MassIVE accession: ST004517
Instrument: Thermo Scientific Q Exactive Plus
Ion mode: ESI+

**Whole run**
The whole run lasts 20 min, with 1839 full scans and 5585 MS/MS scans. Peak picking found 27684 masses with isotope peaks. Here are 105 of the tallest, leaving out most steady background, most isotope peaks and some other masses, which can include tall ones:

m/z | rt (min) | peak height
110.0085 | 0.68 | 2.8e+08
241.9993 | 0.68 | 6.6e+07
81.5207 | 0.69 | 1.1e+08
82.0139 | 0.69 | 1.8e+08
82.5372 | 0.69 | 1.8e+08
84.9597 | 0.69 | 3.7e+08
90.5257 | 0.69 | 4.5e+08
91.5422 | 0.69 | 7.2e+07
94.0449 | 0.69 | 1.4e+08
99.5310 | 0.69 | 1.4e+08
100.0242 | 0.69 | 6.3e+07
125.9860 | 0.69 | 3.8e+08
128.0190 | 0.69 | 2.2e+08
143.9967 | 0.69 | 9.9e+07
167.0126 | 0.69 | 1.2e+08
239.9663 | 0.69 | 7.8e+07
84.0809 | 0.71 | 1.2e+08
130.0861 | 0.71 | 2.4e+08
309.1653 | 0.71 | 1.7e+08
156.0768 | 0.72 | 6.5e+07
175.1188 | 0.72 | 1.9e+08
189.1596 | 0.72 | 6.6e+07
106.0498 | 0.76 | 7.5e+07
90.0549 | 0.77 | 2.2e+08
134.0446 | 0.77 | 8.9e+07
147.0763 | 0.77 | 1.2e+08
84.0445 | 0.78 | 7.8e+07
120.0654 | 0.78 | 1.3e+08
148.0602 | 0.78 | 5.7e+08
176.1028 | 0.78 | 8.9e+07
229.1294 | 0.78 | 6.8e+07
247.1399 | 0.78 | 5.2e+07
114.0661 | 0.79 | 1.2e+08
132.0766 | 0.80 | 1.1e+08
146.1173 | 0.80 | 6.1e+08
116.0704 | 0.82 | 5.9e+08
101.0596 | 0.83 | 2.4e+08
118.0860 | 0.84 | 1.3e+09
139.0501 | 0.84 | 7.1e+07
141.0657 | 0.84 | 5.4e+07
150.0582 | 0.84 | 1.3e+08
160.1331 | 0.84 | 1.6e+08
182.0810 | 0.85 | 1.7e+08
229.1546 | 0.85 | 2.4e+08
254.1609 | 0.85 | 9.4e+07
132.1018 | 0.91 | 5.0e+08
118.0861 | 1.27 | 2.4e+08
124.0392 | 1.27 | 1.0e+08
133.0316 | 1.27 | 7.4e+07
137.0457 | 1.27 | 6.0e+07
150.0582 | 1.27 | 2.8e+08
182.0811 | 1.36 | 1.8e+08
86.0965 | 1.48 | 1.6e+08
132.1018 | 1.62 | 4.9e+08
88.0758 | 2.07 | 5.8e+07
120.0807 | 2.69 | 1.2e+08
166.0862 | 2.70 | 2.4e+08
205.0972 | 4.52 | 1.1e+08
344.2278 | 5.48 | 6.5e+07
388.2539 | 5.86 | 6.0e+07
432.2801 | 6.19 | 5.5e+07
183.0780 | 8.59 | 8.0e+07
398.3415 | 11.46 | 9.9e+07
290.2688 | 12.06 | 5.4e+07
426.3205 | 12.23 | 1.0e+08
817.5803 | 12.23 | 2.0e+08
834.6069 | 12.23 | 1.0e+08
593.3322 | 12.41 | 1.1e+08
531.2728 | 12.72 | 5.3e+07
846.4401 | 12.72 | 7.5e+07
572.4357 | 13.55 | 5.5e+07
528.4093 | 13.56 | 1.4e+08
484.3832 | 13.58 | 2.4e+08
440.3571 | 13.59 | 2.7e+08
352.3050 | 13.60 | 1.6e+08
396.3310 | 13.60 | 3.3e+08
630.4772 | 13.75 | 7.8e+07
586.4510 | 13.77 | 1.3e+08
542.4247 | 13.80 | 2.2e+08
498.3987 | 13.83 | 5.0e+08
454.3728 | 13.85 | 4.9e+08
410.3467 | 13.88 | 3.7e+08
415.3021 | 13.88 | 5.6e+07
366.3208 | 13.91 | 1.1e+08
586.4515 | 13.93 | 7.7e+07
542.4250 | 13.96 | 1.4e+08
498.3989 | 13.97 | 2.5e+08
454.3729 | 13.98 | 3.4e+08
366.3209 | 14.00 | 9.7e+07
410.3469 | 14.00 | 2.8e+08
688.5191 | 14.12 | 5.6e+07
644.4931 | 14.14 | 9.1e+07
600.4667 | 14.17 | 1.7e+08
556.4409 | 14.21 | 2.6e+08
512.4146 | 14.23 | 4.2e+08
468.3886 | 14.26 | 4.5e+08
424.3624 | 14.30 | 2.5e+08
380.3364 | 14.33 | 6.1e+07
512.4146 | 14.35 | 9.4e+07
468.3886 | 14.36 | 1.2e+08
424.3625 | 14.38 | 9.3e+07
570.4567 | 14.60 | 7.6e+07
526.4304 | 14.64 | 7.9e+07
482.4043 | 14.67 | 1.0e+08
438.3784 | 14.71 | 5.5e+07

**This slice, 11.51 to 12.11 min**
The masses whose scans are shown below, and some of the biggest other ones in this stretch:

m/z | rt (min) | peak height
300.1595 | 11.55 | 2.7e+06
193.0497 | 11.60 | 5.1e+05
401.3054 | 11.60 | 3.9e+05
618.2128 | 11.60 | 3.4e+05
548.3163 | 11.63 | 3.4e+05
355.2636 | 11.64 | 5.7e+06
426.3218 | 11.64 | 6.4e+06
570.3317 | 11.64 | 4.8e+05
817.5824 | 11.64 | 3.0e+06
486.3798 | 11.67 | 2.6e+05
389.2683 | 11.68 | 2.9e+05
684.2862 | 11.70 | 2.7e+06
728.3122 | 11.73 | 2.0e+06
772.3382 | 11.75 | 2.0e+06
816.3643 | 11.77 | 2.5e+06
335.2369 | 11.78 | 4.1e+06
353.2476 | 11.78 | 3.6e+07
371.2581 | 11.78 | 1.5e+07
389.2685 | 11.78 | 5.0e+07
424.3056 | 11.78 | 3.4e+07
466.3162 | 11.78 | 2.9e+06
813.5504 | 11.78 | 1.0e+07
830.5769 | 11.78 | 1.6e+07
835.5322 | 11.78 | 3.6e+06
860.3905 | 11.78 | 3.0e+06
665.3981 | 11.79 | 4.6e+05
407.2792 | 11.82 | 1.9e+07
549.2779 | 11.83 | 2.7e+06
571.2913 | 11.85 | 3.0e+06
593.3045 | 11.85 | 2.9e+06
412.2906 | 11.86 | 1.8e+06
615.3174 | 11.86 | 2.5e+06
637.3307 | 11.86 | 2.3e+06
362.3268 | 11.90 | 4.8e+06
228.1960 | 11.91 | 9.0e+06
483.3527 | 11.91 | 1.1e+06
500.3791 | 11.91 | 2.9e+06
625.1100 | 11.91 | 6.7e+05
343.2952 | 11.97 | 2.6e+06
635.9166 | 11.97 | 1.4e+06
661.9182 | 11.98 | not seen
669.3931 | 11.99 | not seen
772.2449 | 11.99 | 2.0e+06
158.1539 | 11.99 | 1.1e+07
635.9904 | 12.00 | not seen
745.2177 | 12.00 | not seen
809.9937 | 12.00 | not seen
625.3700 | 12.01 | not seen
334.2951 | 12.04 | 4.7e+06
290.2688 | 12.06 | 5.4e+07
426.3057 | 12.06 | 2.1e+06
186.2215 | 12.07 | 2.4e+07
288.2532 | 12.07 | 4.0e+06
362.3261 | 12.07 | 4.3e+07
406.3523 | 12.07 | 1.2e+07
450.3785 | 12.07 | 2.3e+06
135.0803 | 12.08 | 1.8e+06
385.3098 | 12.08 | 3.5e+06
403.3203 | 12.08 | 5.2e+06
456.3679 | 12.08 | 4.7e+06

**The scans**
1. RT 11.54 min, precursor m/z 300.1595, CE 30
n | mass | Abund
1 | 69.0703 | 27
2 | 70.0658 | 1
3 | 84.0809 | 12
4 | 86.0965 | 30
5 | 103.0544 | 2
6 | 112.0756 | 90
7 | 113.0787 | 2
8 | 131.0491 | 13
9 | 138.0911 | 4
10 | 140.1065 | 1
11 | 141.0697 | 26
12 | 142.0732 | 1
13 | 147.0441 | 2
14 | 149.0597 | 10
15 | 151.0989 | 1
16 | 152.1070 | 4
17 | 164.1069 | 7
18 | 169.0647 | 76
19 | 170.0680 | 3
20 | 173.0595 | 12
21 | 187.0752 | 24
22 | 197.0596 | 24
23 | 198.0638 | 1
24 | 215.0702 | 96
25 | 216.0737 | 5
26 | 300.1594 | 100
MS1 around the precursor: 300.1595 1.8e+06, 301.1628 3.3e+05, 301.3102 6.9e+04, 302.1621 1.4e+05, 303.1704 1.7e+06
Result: Tentatively O=C(C=CC=CC=Cc1ccc(O)c(O)c1)N1CCCCC1 (C18H21NO3, [M+H]+). Estimated probability 0.56.
Structure candidates for C18H21NO3 [M+H]+, most likely first: O=C(C=CC=CC=Cc1ccc(O)c(O)c1)N1CCCCC1 (0.56); something else (0.44)
Annotated peaks: 300.1594 precursor; 215.0702 C13H11O3+ loss of C5H11N; 197.0596 C13H9O2+; 187.0752 C12H11O2+; 173.0595 C11H9O2+; 169.0647 C12H9O+; 164.1069 C10H14NO+; 152.1070 C9H14NO+; 149.0597 C9H9O2+; 141.0697 C11H9+; 138.0911 C8H12NO+; 131.0491 C9H7O+; 112.0756 C6H10NO+; 86.0965 C5H12N+; 84.0809 C5H10N+; 69.0703 C5H9+

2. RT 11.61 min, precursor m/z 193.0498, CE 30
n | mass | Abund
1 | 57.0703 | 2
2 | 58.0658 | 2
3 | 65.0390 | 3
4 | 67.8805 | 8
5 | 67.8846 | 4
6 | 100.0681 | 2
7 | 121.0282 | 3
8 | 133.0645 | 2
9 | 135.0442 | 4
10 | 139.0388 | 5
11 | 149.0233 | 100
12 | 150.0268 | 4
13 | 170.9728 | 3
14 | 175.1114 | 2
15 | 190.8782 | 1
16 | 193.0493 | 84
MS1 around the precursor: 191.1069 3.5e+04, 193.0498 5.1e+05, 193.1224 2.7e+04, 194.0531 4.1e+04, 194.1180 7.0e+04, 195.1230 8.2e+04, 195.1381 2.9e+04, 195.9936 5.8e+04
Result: Composition C10H9O4+; not identified further. Estimated probability 1.00.
Structure candidates, most likely first: 3,6-dioxabicyclo[6.2.2]dodeca-1(10),8,11-triene-2,7-dione, O=C1OCCOC(=O)c2ccc1cc2 as [M+H]+ (0.13); 4-[(2-hydroxyethoxy)carbonyl]benzoic acid, O=C(O)c1ccc(C(=O)OCCO)cc1 as [M+H-H2O]+ (0.07); 3,6-dioxabicyclo[6.3.1]dodeca-1(12),8,10-triene-2,7-dione, O=C1OCCOC(=O)c2cccc1c2 as [M+H]+ (0.05); something else (0.75)
Annotated peaks: 193.0493 precursor; 149.0233 C8H5O3+ loss of C2H4O; 139.0388 C7H7O3+ loss of C3H2O; 135.0442 C8H7O2+ loss of C2H2O2

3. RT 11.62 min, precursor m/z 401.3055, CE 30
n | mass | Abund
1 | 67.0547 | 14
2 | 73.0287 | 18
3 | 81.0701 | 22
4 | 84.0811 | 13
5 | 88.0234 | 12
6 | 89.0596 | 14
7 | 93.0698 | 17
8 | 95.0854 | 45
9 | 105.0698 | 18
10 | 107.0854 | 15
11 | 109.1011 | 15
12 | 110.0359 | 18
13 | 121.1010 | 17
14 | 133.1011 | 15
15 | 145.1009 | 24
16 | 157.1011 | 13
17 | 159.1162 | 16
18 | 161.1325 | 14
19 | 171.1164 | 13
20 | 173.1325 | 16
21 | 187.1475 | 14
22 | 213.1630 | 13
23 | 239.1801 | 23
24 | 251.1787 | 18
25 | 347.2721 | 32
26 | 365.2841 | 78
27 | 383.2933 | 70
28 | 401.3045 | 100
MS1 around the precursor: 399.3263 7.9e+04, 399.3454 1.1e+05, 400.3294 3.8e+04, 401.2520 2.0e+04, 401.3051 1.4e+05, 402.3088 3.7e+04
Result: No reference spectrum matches. No formula scored well. Mass differences fit 2 H2O to 365.2841. Fragments with one fitting formula: 173.1325 C13H17+, 171.1164 C13H15+, 161.1325 C12H17+, 159.1162 C12H15+, 157.1011 C12H13+, 145.1009 C11H13+, 121.1010 C9H13+, 109.1011 C8H13+, 107.0854 C8H11+, 105.0698 C8H9+, 95.0854 C7H11+, 93.0698 C7H9+, 89.0596 C4H9O2+, 84.0811 C5H10N+, 81.0701 C6H9+, 73.0287 C3H5O2+, 67.0547 C5H7+.

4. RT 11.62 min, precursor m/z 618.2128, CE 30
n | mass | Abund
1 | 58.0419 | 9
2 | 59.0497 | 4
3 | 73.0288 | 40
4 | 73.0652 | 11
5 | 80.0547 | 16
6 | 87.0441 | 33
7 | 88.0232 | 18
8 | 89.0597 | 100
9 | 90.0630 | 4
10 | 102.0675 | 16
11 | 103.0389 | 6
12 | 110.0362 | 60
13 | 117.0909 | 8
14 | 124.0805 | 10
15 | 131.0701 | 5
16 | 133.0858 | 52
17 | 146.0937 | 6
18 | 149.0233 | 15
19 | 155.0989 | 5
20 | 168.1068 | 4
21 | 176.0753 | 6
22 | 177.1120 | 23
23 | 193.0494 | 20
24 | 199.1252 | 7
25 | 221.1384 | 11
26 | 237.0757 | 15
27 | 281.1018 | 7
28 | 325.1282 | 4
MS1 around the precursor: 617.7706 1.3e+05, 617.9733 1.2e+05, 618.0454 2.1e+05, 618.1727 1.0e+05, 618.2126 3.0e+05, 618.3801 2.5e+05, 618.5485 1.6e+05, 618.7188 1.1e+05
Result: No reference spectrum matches. No formula scored well. Fragments with one fitting formula: 117.0909 C6H13O2+, 103.0389 C4H7O3+, 89.0597 C4H9O2+, 87.0441 C4H7O2+, 73.0652 C4H9O+, 73.0288 C3H5O2+. The spectrum may be mixed.

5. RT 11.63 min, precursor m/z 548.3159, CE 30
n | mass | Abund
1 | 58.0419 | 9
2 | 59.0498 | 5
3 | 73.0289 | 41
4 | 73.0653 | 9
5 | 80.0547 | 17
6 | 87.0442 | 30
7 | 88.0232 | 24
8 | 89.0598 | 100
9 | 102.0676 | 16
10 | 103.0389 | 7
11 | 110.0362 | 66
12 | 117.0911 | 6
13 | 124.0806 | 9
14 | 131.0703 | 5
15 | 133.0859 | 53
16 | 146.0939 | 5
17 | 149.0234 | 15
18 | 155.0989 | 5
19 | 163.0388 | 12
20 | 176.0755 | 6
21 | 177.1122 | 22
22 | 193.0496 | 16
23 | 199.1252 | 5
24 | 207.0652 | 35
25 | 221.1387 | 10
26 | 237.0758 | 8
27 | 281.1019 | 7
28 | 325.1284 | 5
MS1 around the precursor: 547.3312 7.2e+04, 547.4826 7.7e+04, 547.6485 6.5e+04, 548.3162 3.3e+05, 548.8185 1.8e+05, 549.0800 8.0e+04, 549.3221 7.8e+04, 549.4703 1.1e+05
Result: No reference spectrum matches. No formula scored well. Fragments with one fitting formula: 131.0703 C6H11O3+, 117.0911 C6H13O2+, 103.0389 C4H7O3+, 89.0598 C4H9O2+, 87.0442 C4H7O2+, 73.0653 C4H9O+, 73.0289 C3H5O2+. The spectrum may be mixed.

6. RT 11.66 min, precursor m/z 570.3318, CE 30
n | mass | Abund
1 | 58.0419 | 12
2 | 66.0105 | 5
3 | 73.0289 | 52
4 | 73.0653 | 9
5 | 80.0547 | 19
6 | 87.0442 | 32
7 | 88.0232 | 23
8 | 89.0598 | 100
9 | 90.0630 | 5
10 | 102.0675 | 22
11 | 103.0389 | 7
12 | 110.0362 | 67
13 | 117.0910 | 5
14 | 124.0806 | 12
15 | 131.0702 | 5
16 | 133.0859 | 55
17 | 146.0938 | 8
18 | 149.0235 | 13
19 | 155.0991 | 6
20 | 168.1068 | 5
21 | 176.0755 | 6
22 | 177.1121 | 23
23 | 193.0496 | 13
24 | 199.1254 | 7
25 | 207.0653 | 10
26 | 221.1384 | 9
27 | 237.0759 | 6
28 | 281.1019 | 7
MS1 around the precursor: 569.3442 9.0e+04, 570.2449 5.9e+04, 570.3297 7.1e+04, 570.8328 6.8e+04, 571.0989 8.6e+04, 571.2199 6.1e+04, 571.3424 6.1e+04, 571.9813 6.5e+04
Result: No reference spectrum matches. No formula scored well. Fragments with one fitting formula: 131.0702 C6H11O3+, 117.0910 C6H13O2+, 103.0389 C4H7O3+, 89.0598 C4H9O2+, 87.0442 C4H7O2+, 73.0653 C4H9O+, 73.0289 C3H5O2+. The spectrum may be mixed.

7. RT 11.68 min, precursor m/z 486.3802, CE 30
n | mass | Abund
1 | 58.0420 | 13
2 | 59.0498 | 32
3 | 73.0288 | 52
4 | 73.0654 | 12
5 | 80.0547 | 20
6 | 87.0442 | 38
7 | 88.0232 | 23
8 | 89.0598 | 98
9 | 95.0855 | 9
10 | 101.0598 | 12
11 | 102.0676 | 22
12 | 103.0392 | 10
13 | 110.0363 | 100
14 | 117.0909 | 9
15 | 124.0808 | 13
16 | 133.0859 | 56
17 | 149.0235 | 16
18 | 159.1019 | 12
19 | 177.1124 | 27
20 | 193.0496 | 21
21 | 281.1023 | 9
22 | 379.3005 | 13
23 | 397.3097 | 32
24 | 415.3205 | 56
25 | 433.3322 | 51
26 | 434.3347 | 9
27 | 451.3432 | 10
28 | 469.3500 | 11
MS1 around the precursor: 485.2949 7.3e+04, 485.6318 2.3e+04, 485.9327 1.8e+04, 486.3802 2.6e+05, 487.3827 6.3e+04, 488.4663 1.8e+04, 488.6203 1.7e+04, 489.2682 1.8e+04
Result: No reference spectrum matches. Tentative formulas, best first: C27H52NO6+ 0.67. Under C27H52NO6+: fragment formulas: 451.3432 C27H47O5+, 433.3322 C27H45O4+, 415.3205 C27H43O3+, 397.3097 C27H41O2+, 193.0496 C10H9O4+, 159.1019 C8H15O3+, 149.0235 C8H5O3+, 117.0909 C6H13O2+, 103.0392 C4H7O3+, 101.0598 C5H9O2+, 95.0855 C7H11+, 87.0442 C4H7O2+, 73.0654 C4H9O+, 73.0288 C3H5O2+, 59.0498 C3H7O+.

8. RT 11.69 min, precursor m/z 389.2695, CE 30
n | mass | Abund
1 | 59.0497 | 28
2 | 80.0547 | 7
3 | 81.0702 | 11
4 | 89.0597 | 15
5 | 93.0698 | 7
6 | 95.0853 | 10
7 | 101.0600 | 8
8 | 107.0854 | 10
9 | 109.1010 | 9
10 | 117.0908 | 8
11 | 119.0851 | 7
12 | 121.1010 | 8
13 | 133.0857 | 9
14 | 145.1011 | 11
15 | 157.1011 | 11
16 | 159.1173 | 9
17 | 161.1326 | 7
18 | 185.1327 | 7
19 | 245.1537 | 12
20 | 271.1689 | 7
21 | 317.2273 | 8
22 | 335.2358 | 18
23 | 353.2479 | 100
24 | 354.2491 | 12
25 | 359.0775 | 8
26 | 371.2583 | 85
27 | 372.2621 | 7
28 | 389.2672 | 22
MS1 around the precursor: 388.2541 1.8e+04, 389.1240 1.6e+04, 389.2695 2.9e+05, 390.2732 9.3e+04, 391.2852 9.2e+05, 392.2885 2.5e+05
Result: Composition C24H37O4+; not identified further. Estimated probability 0.97. Likely class: Steroids and steroid derivatives.
Structure candidates, most likely first: CC(CCC(=O)O)C1CCC2C3=C(CC(O)C21C)C1(C)CCC(O)CC1CC3O as [M+H-H2O]+ (0.09); 3alpha-Hydroxy-15-oxo-5beta-chol-8-en-24-oic Acid, CC(CCC(=O)O)C1CC(=O)C2C3=C(CCC21C)C1(C)CCC(O)CC1CC3 as [M+H]+ (0.03); something else (0.88)
Annotated peaks: 389.2672 precursor; 371.2583 C24H35O3+ loss of H2O; 353.2479 C24H33O2+ loss of 2 H2O; 335.2358 C24H31O+ loss of 3 H2O; 317.2273 C24H29+; 271.1689 C18H23O2+; 245.1537 C16H21O2+; 185.1327 C14H17+; 161.1326 C12H17+; 159.1173 C12H15+; 157.1011 C12H13+; 145.1011 C11H13+; 121.1010 C9H13+; 119.0851 C9H11+; 117.0908 C6H13O2+; 109.1010 C8H13+; 107.0854 C8H11+; 101.0600 C5H9O2+; 95.0853 C7H11+; 93.0698 C7H9+; 81.0702 C6H9+; 59.0497 C3H7O+

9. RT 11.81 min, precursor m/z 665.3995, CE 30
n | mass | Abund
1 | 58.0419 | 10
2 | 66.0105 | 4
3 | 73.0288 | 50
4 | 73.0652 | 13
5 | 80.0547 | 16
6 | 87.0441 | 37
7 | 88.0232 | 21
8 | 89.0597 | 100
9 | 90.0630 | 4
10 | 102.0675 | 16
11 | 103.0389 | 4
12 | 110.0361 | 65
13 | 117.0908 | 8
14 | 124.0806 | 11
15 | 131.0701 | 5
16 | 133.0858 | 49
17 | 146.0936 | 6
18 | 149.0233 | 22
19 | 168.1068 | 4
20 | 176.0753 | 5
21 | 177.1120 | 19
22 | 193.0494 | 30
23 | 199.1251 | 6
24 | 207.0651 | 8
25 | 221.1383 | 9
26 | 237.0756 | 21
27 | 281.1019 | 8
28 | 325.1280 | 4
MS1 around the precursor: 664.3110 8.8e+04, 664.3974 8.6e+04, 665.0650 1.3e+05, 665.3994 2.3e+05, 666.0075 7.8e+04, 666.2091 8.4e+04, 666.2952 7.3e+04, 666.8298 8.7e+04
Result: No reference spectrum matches. Tentative formulas, best first: C35H57N2O10+ 0.12. Fragments with one fitting formula: 131.0701 C6H11O3+, 117.0908 C6H13O2+, 89.0597 C4H9O2+, 87.0441 C4H7O2+, 73.0652 C4H9O+, 73.0288 C3H5O2+. The spectrum may be mixed.

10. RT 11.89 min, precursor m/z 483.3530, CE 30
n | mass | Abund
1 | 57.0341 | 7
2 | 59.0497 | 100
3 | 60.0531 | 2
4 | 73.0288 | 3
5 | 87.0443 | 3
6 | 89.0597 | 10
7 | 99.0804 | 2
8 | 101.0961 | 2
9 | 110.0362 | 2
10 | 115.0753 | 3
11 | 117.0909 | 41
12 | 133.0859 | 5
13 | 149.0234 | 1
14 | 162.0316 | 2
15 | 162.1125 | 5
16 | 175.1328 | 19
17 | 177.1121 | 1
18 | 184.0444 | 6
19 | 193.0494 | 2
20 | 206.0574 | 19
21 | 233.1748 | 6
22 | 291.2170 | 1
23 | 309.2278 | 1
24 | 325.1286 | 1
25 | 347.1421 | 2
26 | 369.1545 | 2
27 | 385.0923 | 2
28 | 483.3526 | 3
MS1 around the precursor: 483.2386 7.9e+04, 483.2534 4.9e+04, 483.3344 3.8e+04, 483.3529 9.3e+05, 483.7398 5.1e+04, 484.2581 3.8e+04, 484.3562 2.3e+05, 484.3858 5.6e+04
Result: C24H50O9, [M+H]+: PPG (8) or an isomer (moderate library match). CC(O)COC(C)COC(C)COC(C)COC(C)COC(C)COC(C)COC(C)CO. Class: Organic oxygen compounds / Organooxygen compounds.
Annotated peaks: 483.3526 precursor; 233.1748 C12H25O4+; 175.1328 C9H19O3+; 117.0909 C6H13O2+; 115.0753 C6H11O2+; 101.0961 C6H13O+; 99.0804 C6H11O+; 59.0497 C3H7O+; 57.0341 C3H5O+

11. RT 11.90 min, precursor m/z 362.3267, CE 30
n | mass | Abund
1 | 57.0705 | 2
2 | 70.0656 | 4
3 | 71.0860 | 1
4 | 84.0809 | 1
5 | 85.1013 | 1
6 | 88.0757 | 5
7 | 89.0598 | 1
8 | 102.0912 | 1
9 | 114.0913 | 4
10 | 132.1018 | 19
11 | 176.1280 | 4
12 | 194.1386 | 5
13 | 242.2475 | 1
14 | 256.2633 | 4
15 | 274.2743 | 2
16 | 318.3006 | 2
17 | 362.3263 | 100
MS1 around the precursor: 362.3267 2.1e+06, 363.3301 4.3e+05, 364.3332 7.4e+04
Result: Composition C20H44NO4+; not identified further. Estimated probability 1.00. Likely class: Organooxygen compounds.
Annotated peaks: 362.3263 precursor; 318.3006 C18H40NO3+ loss of C2H4O; 274.2743 C16H36NO2+ loss of C4H8O2; 256.2633 C16H34NO+; 194.1386 C8H20NO4+; 176.1280 C8H18NO3+; 132.1018 C6H14NO2+; 114.0913 C6H12NO+; 102.0912 C5H12NO+; 88.0757 C4H10NO+; 71.0860 C5H11+; 70.0656 C4H8N+; 57.0705 C4H9+

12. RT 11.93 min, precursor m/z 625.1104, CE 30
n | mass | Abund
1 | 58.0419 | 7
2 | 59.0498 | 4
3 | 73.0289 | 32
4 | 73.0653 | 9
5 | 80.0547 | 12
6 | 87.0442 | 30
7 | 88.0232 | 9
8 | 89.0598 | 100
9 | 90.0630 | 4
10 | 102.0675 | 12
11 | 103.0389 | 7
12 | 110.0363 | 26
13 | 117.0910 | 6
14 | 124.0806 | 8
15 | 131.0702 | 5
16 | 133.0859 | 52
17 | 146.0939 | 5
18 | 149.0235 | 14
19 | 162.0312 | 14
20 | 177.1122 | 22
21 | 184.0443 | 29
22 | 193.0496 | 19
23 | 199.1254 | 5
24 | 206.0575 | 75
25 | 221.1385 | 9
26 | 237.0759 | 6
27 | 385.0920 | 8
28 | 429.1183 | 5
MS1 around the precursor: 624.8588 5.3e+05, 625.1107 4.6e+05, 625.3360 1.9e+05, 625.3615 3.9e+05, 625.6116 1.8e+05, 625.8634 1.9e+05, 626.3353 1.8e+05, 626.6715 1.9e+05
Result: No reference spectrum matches. Tentative formulas, best first: C30H26O13P+ 0.16. Fragments with one fitting formula: 117.0910 C6H13O2+, 103.0389 C4H7O3+, 89.0598 C4H9O2+, 87.0442 C4H7O2+, 73.0653 C4H9O+, 73.0289 C3H5O2+. The spectrum may be mixed.

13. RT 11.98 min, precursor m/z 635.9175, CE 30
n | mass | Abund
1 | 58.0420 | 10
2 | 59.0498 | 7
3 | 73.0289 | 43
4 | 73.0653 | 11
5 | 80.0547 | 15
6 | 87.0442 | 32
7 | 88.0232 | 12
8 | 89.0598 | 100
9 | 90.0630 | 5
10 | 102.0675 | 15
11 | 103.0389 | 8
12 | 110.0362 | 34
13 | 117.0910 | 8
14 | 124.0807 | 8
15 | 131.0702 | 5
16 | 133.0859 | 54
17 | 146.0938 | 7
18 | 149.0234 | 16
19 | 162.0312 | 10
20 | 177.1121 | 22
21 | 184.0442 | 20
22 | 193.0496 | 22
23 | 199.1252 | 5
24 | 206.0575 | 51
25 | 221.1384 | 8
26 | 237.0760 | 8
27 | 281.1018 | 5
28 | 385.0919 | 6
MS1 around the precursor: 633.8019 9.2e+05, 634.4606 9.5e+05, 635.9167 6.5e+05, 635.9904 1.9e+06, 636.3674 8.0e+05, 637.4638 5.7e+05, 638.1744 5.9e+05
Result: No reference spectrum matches. No formula scored well. Fragments with one fitting formula: 117.0910 C6H13O2+, 103.0389 C4H7O3+, 89.0598 C4H9O2+, 87.0442 C4H7O2+, 73.0653 C4H9O+, 73.0289 C3H5O2+, 59.0498 C3H7O+. The spectrum may be mixed.

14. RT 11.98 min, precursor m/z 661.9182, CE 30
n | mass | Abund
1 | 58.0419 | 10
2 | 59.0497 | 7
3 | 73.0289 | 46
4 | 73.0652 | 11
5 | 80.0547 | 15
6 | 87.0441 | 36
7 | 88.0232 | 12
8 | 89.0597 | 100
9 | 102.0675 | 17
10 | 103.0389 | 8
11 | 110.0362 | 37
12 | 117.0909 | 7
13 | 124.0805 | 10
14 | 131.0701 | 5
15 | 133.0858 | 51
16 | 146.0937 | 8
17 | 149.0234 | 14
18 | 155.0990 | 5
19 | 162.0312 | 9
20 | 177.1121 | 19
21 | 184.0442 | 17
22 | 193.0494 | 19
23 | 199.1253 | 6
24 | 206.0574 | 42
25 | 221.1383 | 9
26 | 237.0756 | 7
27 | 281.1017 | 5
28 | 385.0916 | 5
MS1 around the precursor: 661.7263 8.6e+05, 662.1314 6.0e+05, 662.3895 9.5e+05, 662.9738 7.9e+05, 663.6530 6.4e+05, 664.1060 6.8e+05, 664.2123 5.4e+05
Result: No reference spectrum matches. No formula scored well. Fragments with one fitting formula: 117.0909 C6H13O2+, 103.0389 C4H7O3+, 89.0597 C4H9O2+, 87.0441 C4H7O2+, 73.0652 C4H9O+, 73.0289 C3H5O2+, 59.0497 C3H7O+.

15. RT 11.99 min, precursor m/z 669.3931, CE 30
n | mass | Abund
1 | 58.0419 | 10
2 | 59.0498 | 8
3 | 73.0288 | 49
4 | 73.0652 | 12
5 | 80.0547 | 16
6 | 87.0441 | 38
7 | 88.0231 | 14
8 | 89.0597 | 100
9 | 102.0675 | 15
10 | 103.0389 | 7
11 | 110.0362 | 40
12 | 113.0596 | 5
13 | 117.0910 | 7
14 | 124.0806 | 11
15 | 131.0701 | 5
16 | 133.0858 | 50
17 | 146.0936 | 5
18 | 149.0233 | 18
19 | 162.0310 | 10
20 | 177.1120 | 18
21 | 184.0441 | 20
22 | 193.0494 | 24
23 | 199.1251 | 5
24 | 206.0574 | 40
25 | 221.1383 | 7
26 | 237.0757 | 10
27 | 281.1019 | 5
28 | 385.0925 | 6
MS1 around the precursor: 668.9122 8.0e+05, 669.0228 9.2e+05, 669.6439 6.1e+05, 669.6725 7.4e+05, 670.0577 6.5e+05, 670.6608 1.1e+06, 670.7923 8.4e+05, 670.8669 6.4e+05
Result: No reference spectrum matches. No formula scored well. Fragments with one fitting formula: 117.0910 C6H13O2+, 103.0389 C4H7O3+, 89.0597 C4H9O2+, 87.0441 C4H7O2+, 73.0652 C4H9O+, 73.0288 C3H5O2+, 59.0498 C3H7O+.

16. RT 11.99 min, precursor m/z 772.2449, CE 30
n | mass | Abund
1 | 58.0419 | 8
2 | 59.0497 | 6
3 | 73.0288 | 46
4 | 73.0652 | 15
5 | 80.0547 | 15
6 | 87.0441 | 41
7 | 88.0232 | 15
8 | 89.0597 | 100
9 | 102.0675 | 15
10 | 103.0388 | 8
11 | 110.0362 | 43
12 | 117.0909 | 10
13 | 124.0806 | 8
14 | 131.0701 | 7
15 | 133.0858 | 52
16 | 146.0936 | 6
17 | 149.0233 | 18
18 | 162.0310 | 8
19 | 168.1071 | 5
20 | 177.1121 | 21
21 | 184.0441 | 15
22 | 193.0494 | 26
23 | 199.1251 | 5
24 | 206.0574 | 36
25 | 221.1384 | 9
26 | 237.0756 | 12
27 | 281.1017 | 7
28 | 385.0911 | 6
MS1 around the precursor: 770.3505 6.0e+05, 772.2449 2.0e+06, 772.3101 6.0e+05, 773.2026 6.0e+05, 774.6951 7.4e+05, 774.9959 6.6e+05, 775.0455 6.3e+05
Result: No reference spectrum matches. No formula scored well. Fragments with one fitting formula: 131.0701 C6H11O3+, 117.0909 C6H13O2+, 103.0388 C4H7O3+, 89.0597 C4H9O2+, 87.0441 C4H7O2+, 73.0652 C4H9O+, 73.0288 C3H5O2+, 59.0497 C3H7O+.

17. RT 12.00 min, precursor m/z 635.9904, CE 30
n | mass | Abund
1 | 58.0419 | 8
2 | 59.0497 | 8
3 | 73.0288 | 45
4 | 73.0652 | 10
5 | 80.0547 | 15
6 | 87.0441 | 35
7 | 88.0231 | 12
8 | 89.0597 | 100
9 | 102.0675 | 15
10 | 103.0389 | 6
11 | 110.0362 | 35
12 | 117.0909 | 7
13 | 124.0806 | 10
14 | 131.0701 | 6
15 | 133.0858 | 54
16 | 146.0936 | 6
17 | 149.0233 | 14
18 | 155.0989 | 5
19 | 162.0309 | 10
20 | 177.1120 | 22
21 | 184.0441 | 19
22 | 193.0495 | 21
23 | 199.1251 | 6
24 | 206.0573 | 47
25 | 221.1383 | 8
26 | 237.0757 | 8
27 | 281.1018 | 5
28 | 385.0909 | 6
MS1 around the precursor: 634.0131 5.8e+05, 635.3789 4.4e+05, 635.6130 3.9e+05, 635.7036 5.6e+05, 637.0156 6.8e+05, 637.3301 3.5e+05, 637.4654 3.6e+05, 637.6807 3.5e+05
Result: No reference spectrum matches. No formula scored well. Fragments with one fitting formula: 131.0701 C6H11O3+, 117.0909 C6H13O2+, 103.0389 C4H7O3+, 89.0597 C4H9O2+, 87.0441 C4H7O2+, 73.0652 C4H9O+, 73.0288 C3H5O2+, 59.0497 C3H7O+.

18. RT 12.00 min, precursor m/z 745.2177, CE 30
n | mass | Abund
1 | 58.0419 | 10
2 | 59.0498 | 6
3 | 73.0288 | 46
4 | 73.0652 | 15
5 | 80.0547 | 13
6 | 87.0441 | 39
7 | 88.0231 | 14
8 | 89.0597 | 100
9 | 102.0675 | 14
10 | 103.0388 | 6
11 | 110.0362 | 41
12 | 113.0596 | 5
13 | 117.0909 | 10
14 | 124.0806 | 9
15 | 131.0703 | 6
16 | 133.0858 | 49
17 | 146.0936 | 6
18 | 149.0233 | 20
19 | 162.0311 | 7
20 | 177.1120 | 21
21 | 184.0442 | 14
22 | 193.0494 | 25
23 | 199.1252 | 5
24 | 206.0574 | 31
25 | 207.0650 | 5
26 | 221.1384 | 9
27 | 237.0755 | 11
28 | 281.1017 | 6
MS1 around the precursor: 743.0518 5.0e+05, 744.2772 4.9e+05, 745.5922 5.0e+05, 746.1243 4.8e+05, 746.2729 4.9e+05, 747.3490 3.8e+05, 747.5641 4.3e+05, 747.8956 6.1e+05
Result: Tentative composition C32H41O20+. Estimated probability 0.57.
Annotated peaks: 281.1017 C14H17O6+; 237.0755 C12H13O5+; 221.1384 C10H21O5+; 207.0650 C11H11O4+; 206.0574 C11H10O4+•; 193.0494 C10H9O4+; 177.1120 C8H17O4+; 149.0233 C8H5O3+; 131.0703 C6H11O3+; 117.0909 C6H13O2+; 113.0596 C6H9O2+; 110.0362 C6H6O2+•; 103.0388 C4H7O3+; 89.0597 C4H9O2+; 87.0441 C4H7O2+; 73.0652 C4H9O+; 73.0288 C3H5O2+; 59.0498 C3H7O+

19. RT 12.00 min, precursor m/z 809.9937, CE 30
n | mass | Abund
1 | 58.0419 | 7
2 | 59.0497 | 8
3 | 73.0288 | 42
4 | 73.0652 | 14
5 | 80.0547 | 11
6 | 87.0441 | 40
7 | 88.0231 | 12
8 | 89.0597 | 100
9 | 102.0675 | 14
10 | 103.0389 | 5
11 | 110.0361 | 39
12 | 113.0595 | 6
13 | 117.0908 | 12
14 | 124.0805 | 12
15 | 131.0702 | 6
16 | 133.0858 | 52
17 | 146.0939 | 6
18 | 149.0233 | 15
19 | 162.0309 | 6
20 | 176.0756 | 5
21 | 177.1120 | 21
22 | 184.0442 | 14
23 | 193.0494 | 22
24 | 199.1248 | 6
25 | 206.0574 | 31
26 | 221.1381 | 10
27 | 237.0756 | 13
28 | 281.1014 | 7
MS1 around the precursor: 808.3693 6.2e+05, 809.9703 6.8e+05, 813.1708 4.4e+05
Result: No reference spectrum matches. No formula scored well. Fragments with one fitting formula: 131.0702 C6H11O3+, 117.0908 C6H13O2+, 113.0595 C6H9O2+, 103.0389 C4H7O3+, 89.0597 C4H9O2+, 87.0441 C4H7O2+, 73.0652 C4H9O+, 73.0288 C3H5O2+, 59.0497 C3H7O+.

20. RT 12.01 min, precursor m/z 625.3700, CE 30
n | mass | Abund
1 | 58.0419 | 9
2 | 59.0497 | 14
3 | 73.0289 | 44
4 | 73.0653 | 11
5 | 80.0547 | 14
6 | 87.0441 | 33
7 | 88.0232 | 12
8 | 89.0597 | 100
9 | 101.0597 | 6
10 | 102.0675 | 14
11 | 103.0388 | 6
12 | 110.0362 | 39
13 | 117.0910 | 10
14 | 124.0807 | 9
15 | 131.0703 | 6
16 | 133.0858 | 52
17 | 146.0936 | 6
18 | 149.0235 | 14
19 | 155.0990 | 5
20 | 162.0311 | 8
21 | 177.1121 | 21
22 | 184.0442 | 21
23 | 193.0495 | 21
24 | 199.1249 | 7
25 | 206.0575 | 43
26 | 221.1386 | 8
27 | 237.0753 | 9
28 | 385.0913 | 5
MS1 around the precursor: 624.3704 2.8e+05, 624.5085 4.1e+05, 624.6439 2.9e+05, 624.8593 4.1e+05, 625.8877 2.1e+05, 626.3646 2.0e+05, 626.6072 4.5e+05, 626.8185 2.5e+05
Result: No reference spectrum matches. Tentative formulas, best first: C32H53N2O10+ 0.13. Fragments with one fitting formula: 131.0703 C6H11O3+, 117.0910 C6H13O2+, 103.0388 C4H7O3+, 101.0597 C5H9O2+, 89.0597 C4H9O2+, 87.0441 C4H7O2+, 73.0653 C4H9O+, 73.0289 C3H5O2+, 59.0497 C3H7O+.

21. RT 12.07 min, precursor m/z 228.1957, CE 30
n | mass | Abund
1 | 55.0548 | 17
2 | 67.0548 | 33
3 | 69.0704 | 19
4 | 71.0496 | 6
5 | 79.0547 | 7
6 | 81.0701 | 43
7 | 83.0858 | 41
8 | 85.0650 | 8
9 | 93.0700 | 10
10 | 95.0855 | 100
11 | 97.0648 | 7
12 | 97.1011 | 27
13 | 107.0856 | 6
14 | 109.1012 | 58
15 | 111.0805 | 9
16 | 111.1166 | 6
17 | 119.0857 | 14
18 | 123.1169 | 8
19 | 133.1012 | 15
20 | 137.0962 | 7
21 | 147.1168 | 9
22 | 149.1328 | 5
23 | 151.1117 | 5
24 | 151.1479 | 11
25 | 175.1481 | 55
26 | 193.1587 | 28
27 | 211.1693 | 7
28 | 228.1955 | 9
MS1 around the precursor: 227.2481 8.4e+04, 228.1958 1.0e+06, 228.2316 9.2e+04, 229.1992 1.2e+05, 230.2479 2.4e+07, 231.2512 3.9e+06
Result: Composition C13H26NO2+; not identified further. Estimated probability 1.00. Likely class: Fatty Acyls.
Annotated peaks: 228.1955 precursor; 211.1693 C13H23O2+ loss of NH3; 193.1587 C13H21O+ loss of H2O + NH3; 175.1481 C13H19+ loss of 2 H2O + NH3; 151.1479 C11H19+ loss of C2H7NO2; 151.1117 C10H15O+; 149.1328 C11H17+; 147.1168 C11H15+; 123.1169 C9H15+; 119.0857 C9H11+; 111.1166 C8H15+; 111.0805 C7H11O+; 109.1012 C8H13+; 107.0856 C8H11+; 97.1011 C7H13+; 97.0648 C6H9O+; 95.0855 C7H11+; 93.0700 C7H9+; 85.0650 C5H9O+; 83.0858 C6H11+; 81.0701 C6H9+; 79.0547 C6H7+; 71.0496 C4H7O+; 69.0704 C5H9+; 67.0548 C5H7+; 55.0548 C4H7+

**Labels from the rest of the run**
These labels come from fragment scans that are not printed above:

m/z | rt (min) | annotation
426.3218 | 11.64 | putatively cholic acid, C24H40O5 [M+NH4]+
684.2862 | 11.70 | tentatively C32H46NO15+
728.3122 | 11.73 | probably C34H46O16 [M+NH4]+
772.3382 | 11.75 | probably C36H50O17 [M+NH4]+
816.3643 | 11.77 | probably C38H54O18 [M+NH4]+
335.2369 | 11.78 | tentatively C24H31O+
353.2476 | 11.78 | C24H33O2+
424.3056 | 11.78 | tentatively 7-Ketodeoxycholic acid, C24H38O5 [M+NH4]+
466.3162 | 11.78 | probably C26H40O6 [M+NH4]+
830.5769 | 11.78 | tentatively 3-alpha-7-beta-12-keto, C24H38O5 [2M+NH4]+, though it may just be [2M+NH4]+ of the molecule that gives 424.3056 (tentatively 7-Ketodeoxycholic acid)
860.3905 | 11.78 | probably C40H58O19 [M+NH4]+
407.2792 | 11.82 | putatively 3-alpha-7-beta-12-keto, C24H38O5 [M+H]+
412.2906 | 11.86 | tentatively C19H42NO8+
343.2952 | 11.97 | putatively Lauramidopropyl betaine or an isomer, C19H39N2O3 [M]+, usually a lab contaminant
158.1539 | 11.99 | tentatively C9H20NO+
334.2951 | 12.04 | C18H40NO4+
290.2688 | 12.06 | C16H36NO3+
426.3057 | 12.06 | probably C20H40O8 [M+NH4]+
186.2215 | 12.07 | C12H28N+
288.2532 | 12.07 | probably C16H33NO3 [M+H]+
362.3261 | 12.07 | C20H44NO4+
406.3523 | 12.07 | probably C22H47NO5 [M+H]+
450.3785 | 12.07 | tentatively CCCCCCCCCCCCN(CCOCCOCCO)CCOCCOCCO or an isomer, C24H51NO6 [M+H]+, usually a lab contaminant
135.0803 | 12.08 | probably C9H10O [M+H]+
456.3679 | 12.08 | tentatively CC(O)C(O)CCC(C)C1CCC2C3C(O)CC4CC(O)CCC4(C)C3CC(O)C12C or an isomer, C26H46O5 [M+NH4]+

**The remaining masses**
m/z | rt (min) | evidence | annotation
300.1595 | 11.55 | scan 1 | tentatively O=C(C=CC=CC=Cc1ccc(O)c(O)c1)N1CCCCC1, C18H21NO3 [M+H]+
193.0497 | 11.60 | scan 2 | C10H9O4+
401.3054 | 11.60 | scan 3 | unknown
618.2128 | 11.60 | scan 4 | unknown
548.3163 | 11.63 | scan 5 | unknown
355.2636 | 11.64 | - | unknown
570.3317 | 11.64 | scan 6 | unknown
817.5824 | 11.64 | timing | probably [2M+H]+ of the molecule that gives 426.3218 (putatively cholic acid)
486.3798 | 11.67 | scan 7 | unknown
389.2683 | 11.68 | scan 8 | C24H37O4+
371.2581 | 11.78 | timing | probably [M+H-2H2O]+ of the molecule that gives 424.3056 (tentatively 7-Ketodeoxycholic acid)
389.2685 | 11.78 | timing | probably [M+H-H2O]+ of the molecule that gives 424.3056 (tentatively 7-Ketodeoxycholic acid)
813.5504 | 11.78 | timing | probably [2M+H]+ of the molecule that gives 424.3056 (tentatively 7-Ketodeoxycholic acid)
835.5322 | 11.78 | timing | probably [2M+Na]+ of the molecule that gives 424.3056 (tentatively 7-Ketodeoxycholic acid)
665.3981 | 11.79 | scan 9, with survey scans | probably an isotope peak of 665.0646
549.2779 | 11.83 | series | probably a PEG-type polymer or detergent, in a series with steps of C2H4O
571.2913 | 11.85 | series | probably a PEG-type polymer or detergent, in a series with steps of C2H4O
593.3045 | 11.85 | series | probably a PEG-type polymer or detergent, in a series with steps of C2H4O
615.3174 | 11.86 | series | probably a PEG-type polymer or detergent, in a series with steps of C2H4O
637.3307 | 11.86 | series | probably a PEG-type polymer or detergent, in a series with steps of C2H4O
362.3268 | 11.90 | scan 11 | C20H44NO4+
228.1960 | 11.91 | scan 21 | C13H26NO2+
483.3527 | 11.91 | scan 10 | tentatively PPG (8) or an isomer, C24H50O9 [M+H]+, usually a lab contaminant
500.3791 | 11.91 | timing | probably [M+NH4]+ of the molecule that gives 483.3527 (tentatively PPG (8) or an isomer), usually a lab contaminant
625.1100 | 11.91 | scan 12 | unknown
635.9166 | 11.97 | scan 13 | unknown
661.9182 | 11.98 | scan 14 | unknown
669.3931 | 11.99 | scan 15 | unknown
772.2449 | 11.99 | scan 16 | unknown
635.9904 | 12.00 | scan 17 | unknown
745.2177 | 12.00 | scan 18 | tentatively C32H41O20+ (not in the survey scan, so doubtful)
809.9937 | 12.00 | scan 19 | unknown
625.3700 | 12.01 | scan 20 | unknown
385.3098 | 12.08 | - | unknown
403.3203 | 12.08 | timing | probably [M+H-2H2O]+ of the molecule that gives 456.3679 (C26H46O5)

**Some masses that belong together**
- At 11.64 min, 2 masses probably come from one molecule, putatively cholic acid (C24H40O5): 426.3218 [M+NH4]+ and 817.5824 [2M+H]+.
- At 11.78 min, 5 masses probably come from one molecule, tentatively 7-Ketodeoxycholic acid (C24H38O5): 424.3056 [M+NH4]+, 389.2685 [M+H-H2O]+, 371.2581 [M+H-2H2O]+, 813.5504 [2M+H]+ and 835.5322 [2M+Na]+.
- At 11.91 min, 2 masses probably come from one molecule, tentatively PPG (8) or an isomer (C24H50O9), usually a lab contaminant: 483.3527 [M+H]+ and 500.3791 [M+NH4]+.
- At 12.08 min, 2 masses probably come from one molecule, tentatively CC(O)C(O)CCC(C)C1CCC2C3C(O)CC4CC(O)CCC4(C)C3CC(O)C12C or an isomer (C26H46O5): 456.3679 [M+NH4]+ and 403.3203 [M+H-2H2O]+.